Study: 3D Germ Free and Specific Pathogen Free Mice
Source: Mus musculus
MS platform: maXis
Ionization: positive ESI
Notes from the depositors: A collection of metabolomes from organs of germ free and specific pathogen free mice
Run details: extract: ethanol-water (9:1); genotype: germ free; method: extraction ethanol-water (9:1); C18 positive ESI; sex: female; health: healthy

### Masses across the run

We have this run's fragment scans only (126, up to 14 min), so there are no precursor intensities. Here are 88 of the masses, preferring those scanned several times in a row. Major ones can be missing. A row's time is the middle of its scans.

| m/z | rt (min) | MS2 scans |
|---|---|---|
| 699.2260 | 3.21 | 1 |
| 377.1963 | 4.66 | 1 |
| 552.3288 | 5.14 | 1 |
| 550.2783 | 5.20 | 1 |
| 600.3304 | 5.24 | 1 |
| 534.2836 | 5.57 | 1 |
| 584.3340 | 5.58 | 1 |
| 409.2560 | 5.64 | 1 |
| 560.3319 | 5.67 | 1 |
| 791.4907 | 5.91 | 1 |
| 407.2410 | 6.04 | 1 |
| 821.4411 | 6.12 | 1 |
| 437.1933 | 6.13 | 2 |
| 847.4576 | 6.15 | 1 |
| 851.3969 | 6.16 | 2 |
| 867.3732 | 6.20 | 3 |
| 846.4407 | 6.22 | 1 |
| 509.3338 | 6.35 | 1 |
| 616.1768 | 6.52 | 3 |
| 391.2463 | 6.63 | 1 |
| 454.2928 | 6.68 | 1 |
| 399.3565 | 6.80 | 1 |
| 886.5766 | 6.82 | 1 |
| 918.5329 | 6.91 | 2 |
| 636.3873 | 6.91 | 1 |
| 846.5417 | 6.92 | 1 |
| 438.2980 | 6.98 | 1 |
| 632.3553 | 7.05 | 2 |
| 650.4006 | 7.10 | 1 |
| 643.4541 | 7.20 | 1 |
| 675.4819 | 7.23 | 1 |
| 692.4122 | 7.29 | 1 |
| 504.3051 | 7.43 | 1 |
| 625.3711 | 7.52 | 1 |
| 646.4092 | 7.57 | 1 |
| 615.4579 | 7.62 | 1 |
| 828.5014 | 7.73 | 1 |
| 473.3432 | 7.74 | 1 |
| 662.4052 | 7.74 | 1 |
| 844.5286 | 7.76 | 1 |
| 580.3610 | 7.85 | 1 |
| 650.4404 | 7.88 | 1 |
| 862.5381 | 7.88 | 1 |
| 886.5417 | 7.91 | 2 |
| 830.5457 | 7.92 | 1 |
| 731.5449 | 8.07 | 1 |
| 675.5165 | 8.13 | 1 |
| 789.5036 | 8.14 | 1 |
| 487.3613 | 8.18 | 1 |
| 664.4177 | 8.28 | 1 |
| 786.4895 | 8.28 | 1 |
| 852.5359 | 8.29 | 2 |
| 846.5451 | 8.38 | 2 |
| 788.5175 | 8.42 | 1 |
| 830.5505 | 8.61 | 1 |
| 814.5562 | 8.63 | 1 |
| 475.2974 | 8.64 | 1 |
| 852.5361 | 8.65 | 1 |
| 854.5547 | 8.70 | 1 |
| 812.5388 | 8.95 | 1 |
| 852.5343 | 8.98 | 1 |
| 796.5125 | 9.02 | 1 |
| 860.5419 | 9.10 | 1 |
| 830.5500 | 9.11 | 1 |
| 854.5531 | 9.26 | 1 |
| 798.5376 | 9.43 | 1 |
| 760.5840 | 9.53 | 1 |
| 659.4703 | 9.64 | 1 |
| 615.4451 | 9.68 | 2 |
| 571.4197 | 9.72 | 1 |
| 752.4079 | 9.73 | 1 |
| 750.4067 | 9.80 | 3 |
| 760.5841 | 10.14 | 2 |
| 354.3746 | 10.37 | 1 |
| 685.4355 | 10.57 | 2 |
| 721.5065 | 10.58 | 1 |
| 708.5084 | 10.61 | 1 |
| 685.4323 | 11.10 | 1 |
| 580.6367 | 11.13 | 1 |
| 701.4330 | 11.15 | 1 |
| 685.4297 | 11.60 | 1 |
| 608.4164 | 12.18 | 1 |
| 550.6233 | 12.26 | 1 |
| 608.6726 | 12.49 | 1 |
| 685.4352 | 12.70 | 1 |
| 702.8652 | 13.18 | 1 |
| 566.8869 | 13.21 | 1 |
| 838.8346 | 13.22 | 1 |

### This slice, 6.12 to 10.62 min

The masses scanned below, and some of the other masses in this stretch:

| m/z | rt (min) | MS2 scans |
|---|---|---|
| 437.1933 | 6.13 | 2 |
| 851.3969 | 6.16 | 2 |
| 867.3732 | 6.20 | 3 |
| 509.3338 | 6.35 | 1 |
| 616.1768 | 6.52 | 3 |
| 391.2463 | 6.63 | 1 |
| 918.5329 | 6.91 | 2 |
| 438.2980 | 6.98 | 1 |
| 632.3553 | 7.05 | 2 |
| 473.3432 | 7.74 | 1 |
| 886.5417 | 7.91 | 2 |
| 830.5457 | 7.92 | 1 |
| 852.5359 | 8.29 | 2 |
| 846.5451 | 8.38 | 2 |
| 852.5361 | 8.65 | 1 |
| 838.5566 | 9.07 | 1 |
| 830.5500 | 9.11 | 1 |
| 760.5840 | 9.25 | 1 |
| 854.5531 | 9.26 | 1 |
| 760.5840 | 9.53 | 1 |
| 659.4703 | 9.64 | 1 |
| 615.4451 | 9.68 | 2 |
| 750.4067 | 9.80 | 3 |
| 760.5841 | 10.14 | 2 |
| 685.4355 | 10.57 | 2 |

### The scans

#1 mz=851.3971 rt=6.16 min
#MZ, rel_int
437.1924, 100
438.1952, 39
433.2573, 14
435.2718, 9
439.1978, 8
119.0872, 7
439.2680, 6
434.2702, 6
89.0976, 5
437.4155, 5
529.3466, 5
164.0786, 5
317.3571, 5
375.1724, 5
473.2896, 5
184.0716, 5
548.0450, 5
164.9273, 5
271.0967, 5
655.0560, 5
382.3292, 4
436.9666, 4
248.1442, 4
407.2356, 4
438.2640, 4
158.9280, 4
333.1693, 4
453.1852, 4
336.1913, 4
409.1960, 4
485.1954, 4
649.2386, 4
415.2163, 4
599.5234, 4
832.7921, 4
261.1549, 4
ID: Tentative composition C48H60NaO12+. A better scan would help confirm this.
Annotated peaks:
  m/z 271.0967 C16H15O4+
  m/z 437.4155 C32H53+

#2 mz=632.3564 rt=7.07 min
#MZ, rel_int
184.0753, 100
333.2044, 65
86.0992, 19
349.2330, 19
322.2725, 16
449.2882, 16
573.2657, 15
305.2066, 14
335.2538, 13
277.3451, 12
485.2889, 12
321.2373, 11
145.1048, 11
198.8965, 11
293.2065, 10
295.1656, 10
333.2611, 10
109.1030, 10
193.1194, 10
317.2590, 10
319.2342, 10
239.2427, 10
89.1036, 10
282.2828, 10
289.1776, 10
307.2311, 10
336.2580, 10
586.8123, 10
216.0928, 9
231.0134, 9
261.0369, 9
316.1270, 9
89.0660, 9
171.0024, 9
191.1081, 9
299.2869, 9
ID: Tentative composition C29H56NNaO10P+. A better scan would help confirm this.
Annotated peaks:
  m/z 193.1194 C10H18NaO2+
  m/z 289.1776 C16H26NaO3+
  m/z 316.1270 C12H24NNaO5P+
  m/z 335.2538 C19H36NaO3+
  m/z 349.2330 C19H34NaO4+

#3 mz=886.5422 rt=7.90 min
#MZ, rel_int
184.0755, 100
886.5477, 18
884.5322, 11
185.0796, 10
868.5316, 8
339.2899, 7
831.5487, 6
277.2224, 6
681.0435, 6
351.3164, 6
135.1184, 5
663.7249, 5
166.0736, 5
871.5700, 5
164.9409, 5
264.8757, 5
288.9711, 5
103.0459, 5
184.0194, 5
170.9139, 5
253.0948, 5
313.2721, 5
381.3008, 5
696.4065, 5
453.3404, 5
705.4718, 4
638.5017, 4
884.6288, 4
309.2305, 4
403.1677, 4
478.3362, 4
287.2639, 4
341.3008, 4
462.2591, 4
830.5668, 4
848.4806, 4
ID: Tentative composition C46H81NO13P+. Class: Glycerophospholipids.
Annotated peaks:
  m/z 313.2721 C19H37O3+
  m/z 339.2899 C21H39O3+
  m/z 381.3008 C23H41O4+
  m/z 453.3404 C23H49O8+
  m/z 478.3362 C24H48NO8+
  m/z 638.5017 C37H68NO7+
  m/z 696.4065 C33H63NO12P+
  m/z 868.5316 C46H79NO12P+ (H2O lost)
  m/z 886.5477 C46H81NO13P+ (precursor)
Possible structures for C46H80NO13P [M+H]+ (probability):
  CCCCCC(O)C=CC1OC(O)CC(O)C1CC=CCCCC(=O)OC(COC(=O)CCCCCCCCc1oc(CCC)c(C)c1C)COP(=O)([O-])OCC[N+](C)(C)C 0.05
  CCCCCC(O)C=CC1C(O)CC(O)C1CC(=O)CCCCC(=O)OC(COC(=O)CCCCCCCCc1oc(CCC)c(C)c1C)COP(=O)([O-])OCC[N+](C)(C)C 0.05
  CCCCCC(O)C=CC1OC(O)CC(O)C1CC=CCCCC(=O)OCC(COP(=O)([O-])OCC[N+](C)(C)C)OC(=O)CCCCCCCCc1oc(CCC)c(C)c1C 0.03
  none of these 0.87

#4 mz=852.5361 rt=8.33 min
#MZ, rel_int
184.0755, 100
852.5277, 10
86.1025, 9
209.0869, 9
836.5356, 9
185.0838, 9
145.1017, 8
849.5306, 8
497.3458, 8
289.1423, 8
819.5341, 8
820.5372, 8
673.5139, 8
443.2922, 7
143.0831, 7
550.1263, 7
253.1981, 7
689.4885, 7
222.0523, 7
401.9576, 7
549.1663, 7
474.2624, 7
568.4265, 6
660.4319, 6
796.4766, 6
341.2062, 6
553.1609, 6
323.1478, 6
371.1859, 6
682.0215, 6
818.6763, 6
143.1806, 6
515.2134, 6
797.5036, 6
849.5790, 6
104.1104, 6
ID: Tentative composition C46H79NO11P+. Class: Glycerophospholipids.
Annotated peaks:
  m/z 145.1017 C11H13+
  m/z 222.0523 C7H13NO5P+
  m/z 323.1478 C17H23O6+
  m/z 371.1859 C22H27O5+
  m/z 474.2624 C23H41NO7P+
  m/z 497.3458 C28H49O7+
  m/z 689.4885 C41H70O6P+
  m/z 796.4766 C42H71NO11P+ (C4H8 lost)

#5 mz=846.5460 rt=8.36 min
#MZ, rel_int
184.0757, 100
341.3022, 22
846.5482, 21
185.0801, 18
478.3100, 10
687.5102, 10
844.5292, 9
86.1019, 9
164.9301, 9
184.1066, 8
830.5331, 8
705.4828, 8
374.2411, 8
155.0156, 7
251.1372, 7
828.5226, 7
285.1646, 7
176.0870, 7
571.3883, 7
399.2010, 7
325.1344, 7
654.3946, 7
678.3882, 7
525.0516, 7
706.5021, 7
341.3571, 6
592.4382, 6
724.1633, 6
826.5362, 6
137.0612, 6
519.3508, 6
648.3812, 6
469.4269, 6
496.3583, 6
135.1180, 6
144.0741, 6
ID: Tentative composition C44H81NO12P+.
Annotated peaks:
  m/z 285.1646 C22H21+
  m/z 399.2010 C20H31O8+
  m/z 469.4269 C29H57O4+
  m/z 478.3100 C27H45NO4P+
  m/z 519.3508 C27H51O9+
  m/z 592.4382 C31H62NO9+
  m/z 654.3946 C31H61NO11P+
  m/z 687.5102 C42H72O5P+
  m/z 705.4828 C41H70O7P+
  m/z 706.5021 C37H73NO9P+
  m/z 846.5482 C44H81NO12P+ (precursor)
Possible structures for C44H80NO12P [M+H]+ (probability):
  CCC=CCC(O)C=CC1OC(O)CC(O)C1CC=CCCCC(=O)OC(COC(=O)CCCCCCCCCCCCCCC)COP(=O)([O-])OCC[N+](C)(C)C 0.04
  CCCCCCCCCCCCCCCC(=O)OCC(COP(=O)([O-])OCC[N+](C)(C)C)OC(=O)CCCC=CCC1C2CC(OO2)C1C=CC(CCCCC)OO 0.03
  CCCCCCC=CCCCCCCCC(=O)OC(COC(=O)CCCCC(=O)CC1C(O)CC(O)C1C=CC(O)CCCCC)COP(=O)([O-])OCC[N+](C)(C)C 0.03
  none of these 0.90

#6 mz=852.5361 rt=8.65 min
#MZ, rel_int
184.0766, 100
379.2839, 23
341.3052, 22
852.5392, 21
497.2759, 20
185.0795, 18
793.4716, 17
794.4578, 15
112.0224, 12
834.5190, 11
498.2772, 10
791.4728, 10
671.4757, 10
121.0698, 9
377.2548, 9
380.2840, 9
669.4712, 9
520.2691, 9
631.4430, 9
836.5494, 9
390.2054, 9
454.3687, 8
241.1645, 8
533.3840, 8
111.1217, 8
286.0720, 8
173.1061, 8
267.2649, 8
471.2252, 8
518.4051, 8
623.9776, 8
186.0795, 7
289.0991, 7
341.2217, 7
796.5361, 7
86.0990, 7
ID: Tentative composition C44H80NNaO11P+. Another ion of the same compound would help confirm this.
Annotated peaks:
  m/z 286.0720 C15H12NO5+
  m/z 341.2217 C17H35NaO3P+
  m/z 341.3052 C21H41O3+
  m/z 377.2548 C19H37O7+
  m/z 454.3687 C30H48NO2+
  m/z 498.2772 C20H46NNaO9P+
  m/z 518.4051 C28H56NO7+
  m/z 520.2691 C24H43NO9P+
  m/z 794.4578 C40H70NNaO11P+ (C4H10 lost)
  m/z 852.5392 C44H80NNaO11P+ (precursor)

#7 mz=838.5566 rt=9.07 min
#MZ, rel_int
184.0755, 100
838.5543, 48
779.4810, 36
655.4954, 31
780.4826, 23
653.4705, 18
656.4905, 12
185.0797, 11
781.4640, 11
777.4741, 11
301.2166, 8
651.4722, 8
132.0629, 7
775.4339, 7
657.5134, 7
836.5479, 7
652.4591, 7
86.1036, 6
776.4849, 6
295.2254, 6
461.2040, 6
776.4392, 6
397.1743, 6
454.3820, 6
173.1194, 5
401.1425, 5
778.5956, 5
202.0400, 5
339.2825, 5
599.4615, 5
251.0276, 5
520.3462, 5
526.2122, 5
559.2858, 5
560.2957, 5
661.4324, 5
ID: Probably PC 38:6;O2, C46H80NO10P, as [M+H]+.
Annotated peaks:
  m/z 295.2254 C18H31O3+
  m/z 301.2166 C20H29O2+
  m/z 560.2957 C27H47NO9P+
  m/z 651.4722 C38H68O6P+
  m/z 655.4954 C41H67O6+
  m/z 656.4905 C40H66NO6+
  m/z 776.4849 C43H71NO9P+
  m/z 779.4810 C43H72O10P+ (C3H9N lost)
  m/z 780.4826 C42H71NO10P+ (C4H10 lost)

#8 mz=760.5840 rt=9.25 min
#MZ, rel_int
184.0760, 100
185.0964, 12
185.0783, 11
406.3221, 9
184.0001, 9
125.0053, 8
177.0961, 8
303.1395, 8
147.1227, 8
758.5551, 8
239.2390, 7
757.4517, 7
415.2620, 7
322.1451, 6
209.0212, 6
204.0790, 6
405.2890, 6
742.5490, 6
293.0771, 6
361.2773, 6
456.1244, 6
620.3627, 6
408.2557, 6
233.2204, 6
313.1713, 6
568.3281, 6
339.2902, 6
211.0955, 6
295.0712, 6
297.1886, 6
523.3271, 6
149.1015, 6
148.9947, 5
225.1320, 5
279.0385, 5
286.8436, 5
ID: Probably PC 34:1, C42H82NO8P, as [M+H]+.
Annotated peaks:
  m/z 184.0001 C3H7NO6P+
  m/z 185.0964 C13H13O+
  m/z 204.0790 C8H15NO3P+
  m/z 209.0212 C6H10O6P+
  m/z 211.0955 C11H15O4+
  m/z 293.0771 C11H18O7P+
  m/z 295.0712 C14H16O5P+
  m/z 339.2902 C21H39O3+

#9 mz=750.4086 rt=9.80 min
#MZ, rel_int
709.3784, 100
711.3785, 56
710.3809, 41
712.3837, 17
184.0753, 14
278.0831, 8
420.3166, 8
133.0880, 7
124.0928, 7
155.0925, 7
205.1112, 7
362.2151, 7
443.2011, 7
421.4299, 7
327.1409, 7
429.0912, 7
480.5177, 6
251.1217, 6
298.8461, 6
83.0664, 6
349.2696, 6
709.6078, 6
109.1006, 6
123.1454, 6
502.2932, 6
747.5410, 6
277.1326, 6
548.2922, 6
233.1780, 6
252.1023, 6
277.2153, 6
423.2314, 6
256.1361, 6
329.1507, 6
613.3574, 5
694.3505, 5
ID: Small ions: 155.0925 C6H11N4O+, 109.1006 C8H13+.

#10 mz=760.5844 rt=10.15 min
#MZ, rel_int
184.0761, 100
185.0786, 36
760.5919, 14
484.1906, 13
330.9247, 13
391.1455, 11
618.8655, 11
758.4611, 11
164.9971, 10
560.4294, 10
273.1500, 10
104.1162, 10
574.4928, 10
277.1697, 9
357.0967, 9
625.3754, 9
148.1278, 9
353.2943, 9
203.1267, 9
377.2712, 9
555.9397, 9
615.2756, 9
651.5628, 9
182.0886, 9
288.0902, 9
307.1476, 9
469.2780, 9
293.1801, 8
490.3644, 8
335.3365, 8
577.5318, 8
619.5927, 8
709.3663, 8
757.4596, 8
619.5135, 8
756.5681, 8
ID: Probably PC 34:1, C42H82NO8P, as [M+H]+.
Annotated peaks:
  m/z 203.1267 C10H19O4+
  m/z 273.1500 C17H21O3+
  m/z 490.3644 C26H53NO5P+
  m/z 574.4928 C33H69NO4P+
  m/z 760.5919 C42H83NO8P+ (precursor)

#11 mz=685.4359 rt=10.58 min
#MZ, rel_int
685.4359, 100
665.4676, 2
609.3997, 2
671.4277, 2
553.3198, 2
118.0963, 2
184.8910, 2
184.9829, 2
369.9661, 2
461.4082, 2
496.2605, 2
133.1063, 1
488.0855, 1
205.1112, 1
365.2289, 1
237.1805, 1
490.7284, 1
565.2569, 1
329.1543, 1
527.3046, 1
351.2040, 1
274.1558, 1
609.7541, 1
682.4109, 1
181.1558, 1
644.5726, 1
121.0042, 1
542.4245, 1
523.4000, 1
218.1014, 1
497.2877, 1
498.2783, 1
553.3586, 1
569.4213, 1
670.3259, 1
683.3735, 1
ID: Tentative composition C42H63NaO4P+. Another ion of the same compound would help confirm this.

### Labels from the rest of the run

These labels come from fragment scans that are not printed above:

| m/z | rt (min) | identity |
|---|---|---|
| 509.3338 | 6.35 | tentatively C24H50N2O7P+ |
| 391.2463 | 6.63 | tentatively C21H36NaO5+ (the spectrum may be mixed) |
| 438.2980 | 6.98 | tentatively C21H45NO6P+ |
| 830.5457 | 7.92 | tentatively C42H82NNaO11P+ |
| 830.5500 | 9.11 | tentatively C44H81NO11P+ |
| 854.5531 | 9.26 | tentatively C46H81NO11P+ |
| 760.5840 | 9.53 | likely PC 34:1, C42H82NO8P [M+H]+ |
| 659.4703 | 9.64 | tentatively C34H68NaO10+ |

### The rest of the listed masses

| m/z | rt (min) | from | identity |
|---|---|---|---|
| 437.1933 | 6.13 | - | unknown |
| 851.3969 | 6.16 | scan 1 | tentatively C48H60NaO12+ |
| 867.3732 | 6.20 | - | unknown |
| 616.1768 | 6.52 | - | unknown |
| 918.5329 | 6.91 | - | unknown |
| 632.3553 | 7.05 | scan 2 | tentatively C29H56NNaO10P+ |
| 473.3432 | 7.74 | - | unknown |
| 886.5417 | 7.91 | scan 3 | tentatively C46H81NO13P+ |
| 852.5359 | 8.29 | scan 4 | tentatively C46H79NO11P+ |
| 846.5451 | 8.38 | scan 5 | tentatively C44H81NO12P+ |
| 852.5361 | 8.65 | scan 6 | tentatively C44H80NNaO11P+ |
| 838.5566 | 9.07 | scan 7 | likely PC 38:6;O2, C46H80NO10P [M+H]+ |
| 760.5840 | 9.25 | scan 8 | likely PC 34:1, C42H82NO8P [M+H]+ |
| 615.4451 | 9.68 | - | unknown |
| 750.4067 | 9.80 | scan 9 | unknown |
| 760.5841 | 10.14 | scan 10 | likely PC 34:1, C42H82NO8P [M+H]+ |
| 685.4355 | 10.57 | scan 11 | tentatively C42H63NaO4P+ |